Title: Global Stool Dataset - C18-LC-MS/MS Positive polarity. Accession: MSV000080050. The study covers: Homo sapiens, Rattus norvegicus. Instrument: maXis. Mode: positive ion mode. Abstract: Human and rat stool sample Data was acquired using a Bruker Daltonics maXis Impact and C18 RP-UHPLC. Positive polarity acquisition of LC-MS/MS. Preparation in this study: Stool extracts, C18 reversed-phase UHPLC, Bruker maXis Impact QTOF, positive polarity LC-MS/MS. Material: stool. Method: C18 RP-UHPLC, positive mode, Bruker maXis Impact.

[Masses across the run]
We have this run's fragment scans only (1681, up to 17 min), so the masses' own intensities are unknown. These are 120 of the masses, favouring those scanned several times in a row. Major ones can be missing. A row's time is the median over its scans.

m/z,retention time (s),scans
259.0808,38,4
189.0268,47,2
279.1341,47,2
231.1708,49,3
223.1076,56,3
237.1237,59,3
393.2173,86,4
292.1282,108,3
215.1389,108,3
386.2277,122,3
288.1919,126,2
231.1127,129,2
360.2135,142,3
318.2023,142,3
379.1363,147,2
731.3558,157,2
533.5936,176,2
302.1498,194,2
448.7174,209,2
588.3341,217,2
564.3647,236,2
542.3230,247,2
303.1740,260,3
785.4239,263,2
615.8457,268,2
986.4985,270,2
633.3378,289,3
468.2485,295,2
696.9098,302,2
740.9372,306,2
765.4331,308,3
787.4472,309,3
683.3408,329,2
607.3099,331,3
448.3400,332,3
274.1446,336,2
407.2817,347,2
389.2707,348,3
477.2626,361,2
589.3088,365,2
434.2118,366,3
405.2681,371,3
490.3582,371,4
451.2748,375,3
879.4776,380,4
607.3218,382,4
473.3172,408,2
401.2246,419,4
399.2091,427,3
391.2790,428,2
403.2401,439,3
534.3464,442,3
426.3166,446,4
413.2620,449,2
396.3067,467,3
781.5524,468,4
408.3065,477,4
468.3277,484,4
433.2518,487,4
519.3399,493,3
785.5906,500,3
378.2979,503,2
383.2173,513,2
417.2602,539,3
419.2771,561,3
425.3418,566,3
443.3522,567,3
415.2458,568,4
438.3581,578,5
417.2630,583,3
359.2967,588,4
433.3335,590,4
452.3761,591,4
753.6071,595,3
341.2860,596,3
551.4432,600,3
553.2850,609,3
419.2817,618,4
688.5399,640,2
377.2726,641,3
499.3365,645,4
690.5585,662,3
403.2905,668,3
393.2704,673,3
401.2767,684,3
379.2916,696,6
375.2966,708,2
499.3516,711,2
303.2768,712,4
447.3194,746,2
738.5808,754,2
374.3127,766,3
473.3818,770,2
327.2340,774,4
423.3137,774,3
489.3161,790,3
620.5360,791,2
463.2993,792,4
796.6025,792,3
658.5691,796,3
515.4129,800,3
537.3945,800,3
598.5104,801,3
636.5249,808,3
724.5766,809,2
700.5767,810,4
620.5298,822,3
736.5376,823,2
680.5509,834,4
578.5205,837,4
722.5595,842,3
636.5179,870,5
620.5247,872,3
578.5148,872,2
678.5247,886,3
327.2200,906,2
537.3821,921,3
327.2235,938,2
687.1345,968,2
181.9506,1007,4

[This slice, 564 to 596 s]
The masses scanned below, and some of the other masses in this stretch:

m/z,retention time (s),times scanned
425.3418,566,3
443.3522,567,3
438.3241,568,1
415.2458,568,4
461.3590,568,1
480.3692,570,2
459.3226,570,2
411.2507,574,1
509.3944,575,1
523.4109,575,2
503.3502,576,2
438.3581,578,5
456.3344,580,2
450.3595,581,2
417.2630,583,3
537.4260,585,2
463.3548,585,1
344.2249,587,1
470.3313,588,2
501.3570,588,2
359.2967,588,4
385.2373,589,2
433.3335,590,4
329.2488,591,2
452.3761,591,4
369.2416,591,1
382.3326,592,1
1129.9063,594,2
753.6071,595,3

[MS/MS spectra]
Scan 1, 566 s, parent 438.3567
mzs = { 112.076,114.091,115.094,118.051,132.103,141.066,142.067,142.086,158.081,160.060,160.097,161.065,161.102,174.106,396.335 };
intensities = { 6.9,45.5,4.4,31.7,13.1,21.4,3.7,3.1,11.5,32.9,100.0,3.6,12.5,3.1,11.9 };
C26H48NO4+; most likely C26H47NO4 as [M+H]+. No structure assigned. A better scan would help confirm this.
Annotated peaks:
- 112.076: C6H10NO+
- 114.091: C6H12NO+
- 118.051: C4H8NO3+
- 132.103: C6H14NO2+
- 158.081: C7H12NO3+
- 160.060: C6H10NO4+
- 160.097: C7H14NO3+

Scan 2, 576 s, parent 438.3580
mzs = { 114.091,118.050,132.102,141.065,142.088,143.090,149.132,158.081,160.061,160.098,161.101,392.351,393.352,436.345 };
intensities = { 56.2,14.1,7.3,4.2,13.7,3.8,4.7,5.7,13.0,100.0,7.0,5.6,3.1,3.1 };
C26H48NO4+; most likely C26H47NO4 as [M+H]+. No structure assigned. Likely class: Carboxylic acids and derivatives.
Annotated peaks:
- 114.091: C6H12NO+
- 118.050: C4H8NO3+
- 132.102: C6H14NO2+
- 142.088: C7H12NO2+
- 149.132: C11H17+
- 158.081: C7H12NO3+
- 160.061: C6H10NO4+
- 160.098: C7H14NO3+
- 392.351: C25H46NO2+ (CH2O2 lost)

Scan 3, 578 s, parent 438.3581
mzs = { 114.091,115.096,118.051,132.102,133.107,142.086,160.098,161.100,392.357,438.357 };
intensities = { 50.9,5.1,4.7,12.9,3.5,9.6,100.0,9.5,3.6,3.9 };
C26H48NO4+; most likely C26H47NO4 as [M+H]+. No structure assigned.
Annotated peaks:
- 114.091: C6H12NO+
- 118.051: C4H8NO3+
- 132.102: C6H14NO2+
- 142.086: C7H12NO2+
- 160.098: C7H14NO3+
- 438.357: precursor

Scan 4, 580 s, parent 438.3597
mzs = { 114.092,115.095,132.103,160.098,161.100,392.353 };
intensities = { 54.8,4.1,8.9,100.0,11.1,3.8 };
C26H48NO4+; most likely C26H47NO4 as [M+H]+. No structure assigned. Likely class: Carboxylic acids and derivatives.
Annotated peaks:
- 114.092: C6H12NO+
- 132.103: C6H14NO2+
- 160.098: C7H14NO3+

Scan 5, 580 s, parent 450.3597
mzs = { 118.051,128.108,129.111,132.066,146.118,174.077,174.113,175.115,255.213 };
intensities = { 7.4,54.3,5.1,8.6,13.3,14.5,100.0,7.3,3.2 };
Ion formula probably C27H48NO4+.
Annotated peaks:
- 118.051: C4H8NO3+
- 128.108: C7H14NO+
- 132.066: C5H10NO3+
- 146.118: C7H16NO2+
- 174.077: C7H12NO4+
- 174.113: C8H16NO3+

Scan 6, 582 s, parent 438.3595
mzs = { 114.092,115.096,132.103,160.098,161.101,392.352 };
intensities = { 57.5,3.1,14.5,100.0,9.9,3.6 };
C26H48NO4+; most likely C26H47NO4 as [M+H]+. No structure assigned.
Annotated peaks:
- 114.092: C6H12NO+
- 132.103: C6H14NO2+
- 160.098: C7H14NO3+

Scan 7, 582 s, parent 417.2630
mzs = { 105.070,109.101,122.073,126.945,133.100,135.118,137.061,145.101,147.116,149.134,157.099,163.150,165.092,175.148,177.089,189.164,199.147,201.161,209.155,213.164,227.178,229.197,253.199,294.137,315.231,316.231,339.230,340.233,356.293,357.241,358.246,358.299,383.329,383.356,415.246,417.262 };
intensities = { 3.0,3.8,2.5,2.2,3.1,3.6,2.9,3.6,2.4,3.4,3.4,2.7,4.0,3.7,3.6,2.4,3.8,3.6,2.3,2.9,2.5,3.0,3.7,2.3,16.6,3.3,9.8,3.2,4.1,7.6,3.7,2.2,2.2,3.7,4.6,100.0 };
Ion formula probably C25H37O5+.
Annotated peaks:
- 105.070: C8H9+
- 109.101: C8H13+
- 133.100: C10H13+
- 135.118: C10H15+
- 137.061: C8H9O2+
- 145.101: C11H13+
- 147.116: C11H15+
- 149.134: C11H17+
- 157.099: C12H13+
- 163.150: C12H19+
- 165.092: C10H13O2+
- 175.148: C13H19+
- 177.089: C11H13O2+
- 189.164: C14H21+
- 199.147: C15H19+
- 201.161: C15H21+
- 209.155: C13H21O2+
- 213.164: C16H21+
- 227.178: C17H23+
- 229.197: C17H25+
- 315.231: C21H31O2+
- 339.230: C23H31O2+ (C2H6O3 lost)
- 357.241: C23H33O3+ (C2H4O2 lost)
- 417.262: precursor
Possible structures for C25H36O5 [M+H]+ (probability):
- CC(=O)OC1CCC2(C)C(CCC3C2CCC2(C)C(C4=CCOC4=O)CCC32O)C1, p=0.16
- Digitoxigenin acetate, CC(=O)OC1CCC2(C)C(CCC3C2CCC2(C)C(C4=CC(=O)OC4)CCC32O)C1, p=0.05
- CC(=O)OC1CCC2(C)C(CCC3C2CCC2(C)C3CCC2(O)C2=CC(=O)OC2)C1, p=0.05
- CC(=O)OC1CCC2(C)C(CCC3C2CCC2(C)C4CCC32OC2OC(=O)CC24)C1, p=0.05
- something else, p=0.69

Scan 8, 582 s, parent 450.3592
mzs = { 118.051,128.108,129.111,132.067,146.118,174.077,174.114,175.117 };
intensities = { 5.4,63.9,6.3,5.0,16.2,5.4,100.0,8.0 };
Ion formula probably C27H48NO4+.
Annotated peaks:
- 118.051: C4H8NO3+
- 128.108: C7H14NO+
- 132.067: C5H10NO3+
- 146.118: C7H16NO2+
- 174.077: C7H12NO4+
- 174.114: C8H16NO3+

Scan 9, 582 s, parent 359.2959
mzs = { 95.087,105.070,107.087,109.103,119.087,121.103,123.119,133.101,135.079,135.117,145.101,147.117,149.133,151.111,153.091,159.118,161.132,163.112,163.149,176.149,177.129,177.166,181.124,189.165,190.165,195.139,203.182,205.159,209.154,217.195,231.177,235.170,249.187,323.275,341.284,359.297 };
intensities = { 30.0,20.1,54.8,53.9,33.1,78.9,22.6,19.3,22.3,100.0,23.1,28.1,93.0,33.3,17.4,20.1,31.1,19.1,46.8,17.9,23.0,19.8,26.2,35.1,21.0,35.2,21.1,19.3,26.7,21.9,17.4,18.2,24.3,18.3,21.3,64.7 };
Tentatively Lithocholic acid, CC(CCC(=O)O)C1CCC2C3CCC4CC(O)CCC4(C)C3CCC12C (C24H40O3, [M+H-H2O]+). Likely class: Steroids and steroid derivatives.
Annotated peaks:
- 95.087: C7H11+
- 105.070: C8H9+
- 107.087: C8H11+
- 109.103: C8H13+
- 119.087: C9H11+
- 121.103: C9H13+
- 133.101: C10H13+
- 135.079: C9H11O+
- 135.117: C10H15+
- 145.101: C11H13+
- 147.117: C11H15+
- 149.133: C11H17+
- 151.111: C10H15O+
- 153.091: C9H13O2+
- 159.118: C12H15+
- 161.132: C12H17+
- 163.112: C11H15O+
- 163.149: C12H19+
- 177.129: C12H17O+
- 177.166: C13H21+
- 181.124: C11H17O2+
- 189.165: C14H21+
- 195.139: C12H19O2+
- 205.159: C14H21O+
- 209.154: C13H21O2+
- 217.195: C16H25+
- 235.170: C15H23O2+
- 249.187: C16H25O2+
- 323.275: C24H35+ (2 H2O lost)
- 341.284: C24H37O+ (H2O lost)
- 359.297: precursor
Possible structures for C24H40O3 [M+H-H2O]+ (probability):
- Lithocholic acid, CC(CCC(=O)O)C1CCC2C3CCC4CC(O)CCC4(C)C3CCC12C, p=0.58
- CC(CCC(=O)O)C1CCC2C3CCC4CCCC(O)C4(C)C3CCC12C, p=0.04
- 7alpha-Hydroxy-5beta-cholan-24-oic Acid, CC(CCC(=O)O)C1CCC2C3C(O)CC4CCCCC4(C)C3CCC12C, p=0.03
- something else, p=0.35

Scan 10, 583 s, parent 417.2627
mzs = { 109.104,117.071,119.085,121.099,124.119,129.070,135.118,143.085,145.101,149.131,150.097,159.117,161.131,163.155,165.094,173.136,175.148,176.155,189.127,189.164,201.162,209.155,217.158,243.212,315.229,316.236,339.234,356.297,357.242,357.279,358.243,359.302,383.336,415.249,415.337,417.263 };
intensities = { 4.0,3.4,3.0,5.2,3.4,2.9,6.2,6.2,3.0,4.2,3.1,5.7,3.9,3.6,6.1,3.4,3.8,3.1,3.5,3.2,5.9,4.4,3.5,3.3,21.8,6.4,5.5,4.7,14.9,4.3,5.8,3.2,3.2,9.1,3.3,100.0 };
Ion formula probably C25H37O5+.
Annotated peaks:
- 117.071: C9H9+
- 119.085: C9H11+
- 129.070: C10H9+
- 135.118: C10H15+
- 143.085: C11H11+
- 145.101: C11H13+
- 149.131: C11H17+
- 159.117: C12H15+
- 161.131: C12H17+
- 175.148: C13H19+
- 189.127: C13H17O+
- 189.164: C14H21+
- 201.162: C15H21+
- 209.155: C13H21O2+
- 217.158: C15H21O+
- 243.212: C18H27+
- 315.229: C21H31O2+
- 339.234: C23H31O2+ (C2H6O3 lost)
- 357.242: C23H33O3+ (C2H4O2 lost)
- 417.263: precursor
Possible structures for C25H36O5 [M+H]+ (probability):
- CC(=O)OC(C)=C1CCC2C3CCC4CC(OC(C)=O)CCC4(C)C3C(=O)CC12C, p=0.20
- C=C1CC2(CC3CCC4C(CCC5(C)C(OC(C)=O)CCC45)C3(C)CC2O)OC1=O, p=0.05
- CC(=O)OC1CCC2(C)C(CCC3C2CCC32CCC3C4CC(=O)OC4OC32C)C1, p=0.05
- something else, p=0.70

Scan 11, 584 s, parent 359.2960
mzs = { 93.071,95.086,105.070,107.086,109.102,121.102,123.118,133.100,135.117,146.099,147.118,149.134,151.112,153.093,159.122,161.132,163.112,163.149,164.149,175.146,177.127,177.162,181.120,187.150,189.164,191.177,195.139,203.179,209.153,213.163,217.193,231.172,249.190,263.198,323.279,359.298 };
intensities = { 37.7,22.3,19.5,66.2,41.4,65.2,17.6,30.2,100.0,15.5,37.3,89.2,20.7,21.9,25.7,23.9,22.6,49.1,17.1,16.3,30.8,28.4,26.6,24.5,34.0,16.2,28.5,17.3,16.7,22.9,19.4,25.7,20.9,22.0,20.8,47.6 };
Tentatively Lithocholic acid, CC(CCC(=O)O)C1CCC2C3CCC4CC(O)CCC4(C)C3CCC12C (C24H40O3, [M+H-H2O]+). Likely class: Steroids and steroid derivatives.
Annotated peaks:
- 93.071: C7H9+
- 95.086: C7H11+
- 105.070: C8H9+
- 107.086: C8H11+
- 109.102: C8H13+
- 121.102: C9H13+
- 123.118: C9H15+
- 133.100: C10H13+
- 135.117: C10H15+
- 147.118: C11H15+
- 149.134: C11H17+
- 151.112: C10H15O+
- 161.132: C12H17+
- 163.112: C11H15O+
- 163.149: C12H19+
- 175.146: C13H19+
- 177.127: C12H17O+
- 181.120: C11H17O2+
- 187.150: C14H19+
- 189.164: C14H21+
- 191.177: C14H23+
- 195.139: C12H19O2+
- 203.179: C15H23+
- 209.153: C13H21O2+
- 213.163: C16H21+
- 217.193: C16H25+
- 231.172: C16H23O+
- 263.198: C17H27O2+ (C7H12 lost)
- 359.298: precursor
Possible structures for C24H40O3 [M+H-H2O]+ (probability):
- Lithocholic acid, CC(CCC(=O)O)C1CCC2C3CCC4CC(O)CCC4(C)C3CCC12C, p=0.58
- CC(CCC(=O)O)C1CCC2C3CCC4CCCC(O)C4(C)C3CCC12C, p=0.04
- 7alpha-Hydroxy-5beta-cholan-24-oic Acid, CC(CCC(=O)O)C1CCC2C3C(O)CC4CCCCC4(C)C3CCC12C, p=0.03
- something else, p=0.35

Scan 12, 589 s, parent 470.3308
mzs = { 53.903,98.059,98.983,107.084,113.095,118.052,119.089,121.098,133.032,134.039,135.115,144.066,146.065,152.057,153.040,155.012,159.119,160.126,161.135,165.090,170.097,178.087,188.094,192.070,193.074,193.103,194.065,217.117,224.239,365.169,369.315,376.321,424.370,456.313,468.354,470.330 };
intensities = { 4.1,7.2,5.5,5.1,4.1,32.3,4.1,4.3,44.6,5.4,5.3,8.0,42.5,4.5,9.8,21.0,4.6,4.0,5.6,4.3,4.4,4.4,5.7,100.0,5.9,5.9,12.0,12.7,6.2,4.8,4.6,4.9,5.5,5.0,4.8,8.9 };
Ion formula probably C26H48NO4S+.
Annotated peaks:
- 98.059: C5H8NO+
- 107.084: C8H11+
- 113.095: C7H13O+
- 119.089: C6H15S+
- 133.032: C5H9O2S+
- 135.115: C10H15+
- 144.066: C6H10NO3+
- 146.065: C6H12NOS+
- 159.119: C9H19S+
- 161.135: C9H21S+
- 165.090: C10H13O2+
- 170.097: C12H12N+
- 178.087: C10H12NO2+
- 188.094: C8H14NO4+
- 192.070: C7H14NO3S+
- 194.065: C10H12NOS+
- 224.239: C15H30N+
- 456.313: C25H46NO4S+ (CH2 lost)
- 470.330: precursor

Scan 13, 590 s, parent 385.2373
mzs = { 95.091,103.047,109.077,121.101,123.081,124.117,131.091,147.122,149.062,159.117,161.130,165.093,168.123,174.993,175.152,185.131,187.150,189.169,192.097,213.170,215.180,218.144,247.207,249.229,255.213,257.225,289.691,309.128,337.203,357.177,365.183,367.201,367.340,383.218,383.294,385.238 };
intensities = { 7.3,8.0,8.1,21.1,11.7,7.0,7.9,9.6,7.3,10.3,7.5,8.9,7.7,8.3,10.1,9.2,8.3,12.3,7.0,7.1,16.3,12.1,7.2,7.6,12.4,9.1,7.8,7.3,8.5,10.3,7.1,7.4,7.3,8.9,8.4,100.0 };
Ion formula probably C24H33O4+. This spectrum alone may not be enough to confirm it.

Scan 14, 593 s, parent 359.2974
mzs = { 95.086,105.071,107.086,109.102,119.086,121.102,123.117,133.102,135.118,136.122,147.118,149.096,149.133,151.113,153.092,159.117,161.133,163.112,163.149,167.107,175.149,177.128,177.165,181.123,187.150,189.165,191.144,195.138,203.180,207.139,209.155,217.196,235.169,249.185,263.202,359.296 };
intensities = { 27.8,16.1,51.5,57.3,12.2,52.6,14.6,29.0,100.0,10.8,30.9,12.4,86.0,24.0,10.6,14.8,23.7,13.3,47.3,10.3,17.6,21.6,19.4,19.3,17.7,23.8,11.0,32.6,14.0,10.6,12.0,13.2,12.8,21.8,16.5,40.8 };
Tentatively Lithocholic acid, CC(CCC(=O)O)C1CCC2C3CCC4CC(O)CCC4(C)C3CCC12C (C24H40O3, [M+H-H2O]+). Likely class: Steroids and steroid derivatives.
Annotated peaks:
- 95.086: C7H11+
- 105.071: C8H9+
- 107.086: C8H11+
- 109.102: C8H13+
- 119.086: C9H11+
- 121.102: C9H13+
- 123.117: C9H15+
- 133.102: C10H13+
- 135.118: C10H15+
- 147.118: C11H15+
- 149.096: C10H13O+
- 149.133: C11H17+
- 151.113: C10H15O+
- 153.092: C9H13O2+
- 159.117: C12H15+
- 161.133: C12H17+
- 163.112: C11H15O+
- 163.149: C12H19+
- 167.107: C10H15O2+
- 175.149: C13H19+
- 177.128: C12H17O+
- 177.165: C13H21+
- 181.123: C11H17O2+
- 187.150: C14H19+
- 189.165: C14H21+
- 191.144: C13H19O+
- 195.138: C12H19O2+
- 203.180: C15H23+
- 207.139: C13H19O2+
- 209.155: C13H21O2+
- 217.196: C16H25+
- 235.169: C15H23O2+
- 249.185: C16H25O2+
- 263.202: C17H27O2+ (C7H12 lost)
- 359.296: precursor
Possible structures for C24H40O3 [M+H-H2O]+ (probability):
- Lithocholic acid, CC(CCC(=O)O)C1CCC2C3CCC4CC(O)CCC4(C)C3CCC12C, p=0.59
- CC(CCC(=O)O)C1CCC2C3CCC4CCCC(O)C4(C)C3CCC12C, p=0.04
- 7alpha-Hydroxy-5beta-cholan-24-oic Acid, CC(CCC(=O)O)C1CCC2C3C(O)CC4CCCCC4(C)C3CCC12C, p=0.03
- something else, p=0.34

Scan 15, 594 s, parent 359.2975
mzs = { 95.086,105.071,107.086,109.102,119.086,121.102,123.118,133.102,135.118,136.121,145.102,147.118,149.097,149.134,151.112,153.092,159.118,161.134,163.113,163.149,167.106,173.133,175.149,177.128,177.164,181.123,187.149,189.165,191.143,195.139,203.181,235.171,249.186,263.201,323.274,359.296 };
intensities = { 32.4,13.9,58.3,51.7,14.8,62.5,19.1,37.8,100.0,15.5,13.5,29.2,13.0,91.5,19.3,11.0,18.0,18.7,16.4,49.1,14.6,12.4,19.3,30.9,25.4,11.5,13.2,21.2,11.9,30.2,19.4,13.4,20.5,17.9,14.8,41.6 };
Tentatively Lithocholic acid, CC(CCC(=O)O)C1CCC2C3CCC4CC(O)CCC4(C)C3CCC12C (C24H40O3, [M+H-H2O]+). Likely class: Steroids and steroid derivatives.
Annotated peaks:
- 95.086: C7H11+
- 105.071: C8H9+
- 107.086: C8H11+
- 109.102: C8H13+
- 119.086: C9H11+
- 121.102: C9H13+
- 123.118: C9H15+
- 133.102: C10H13+
- 135.118: C10H15+
- 145.102: C11H13+
- 147.118: C11H15+
- 149.097: C10H13O+
- 149.134: C11H17+
- 151.112: C10H15O+
- 153.092: C9H13O2+
- 159.118: C12H15+
- 161.134: C12H17+
- 163.113: C11H15O+
- 163.149: C12H19+
- 167.106: C10H15O2+
- 173.133: C13H17+
- 175.149: C13H19+
- 177.128: C12H17O+
- 177.164: C13H21+
- 181.123: C11H17O2+
- 187.149: C14H19+
- 189.165: C14H21+
- 191.143: C13H19O+
- 195.139: C12H19O2+
- 203.181: C15H23+
- 235.171: C15H23O2+
- 249.186: C16H25O2+
- 263.201: C17H27O2+ (C7H12 lost)
- 323.274: C24H35+ (2 H2O lost)
- 359.296: precursor
Possible structures for C24H40O3 [M+H-H2O]+ (probability):
- Lithocholic acid, CC(CCC(=O)O)C1CCC2C3CCC4CC(O)CCC4(C)C3CCC12C, p=0.59
- CC(CCC(=O)O)C1CCC2C3CCC4CCCC(O)C4(C)C3CCC12C, p=0.04
- 7alpha-Hydroxy-5beta-cholan-24-oic Acid, CC(CCC(=O)O)C1CCC2C3C(O)CC4CCCCC4(C)C3CCC12C, p=0.03
- something else, p=0.34

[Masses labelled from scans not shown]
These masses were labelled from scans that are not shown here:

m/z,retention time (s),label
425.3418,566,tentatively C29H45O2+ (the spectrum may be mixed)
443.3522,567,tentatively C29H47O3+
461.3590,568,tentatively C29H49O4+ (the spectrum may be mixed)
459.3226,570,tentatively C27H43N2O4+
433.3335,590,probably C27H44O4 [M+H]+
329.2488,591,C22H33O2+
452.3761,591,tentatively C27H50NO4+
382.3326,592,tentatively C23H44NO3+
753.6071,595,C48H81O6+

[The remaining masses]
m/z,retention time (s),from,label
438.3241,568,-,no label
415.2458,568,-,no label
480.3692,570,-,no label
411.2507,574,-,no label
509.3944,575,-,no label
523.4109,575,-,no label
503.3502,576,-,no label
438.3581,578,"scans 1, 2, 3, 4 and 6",probably C26H47NO4 [M+H]+
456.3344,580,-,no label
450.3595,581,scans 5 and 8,tentatively C27H48NO4+
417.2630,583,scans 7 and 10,tentatively C25H37O5+
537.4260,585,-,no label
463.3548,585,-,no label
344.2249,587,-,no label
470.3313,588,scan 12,tentatively C26H48NO4S+
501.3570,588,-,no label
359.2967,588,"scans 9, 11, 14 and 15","tentatively Lithocholic acid, C24H40O3 [M+H-H2O]+"
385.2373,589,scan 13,tentatively C24H33O4+
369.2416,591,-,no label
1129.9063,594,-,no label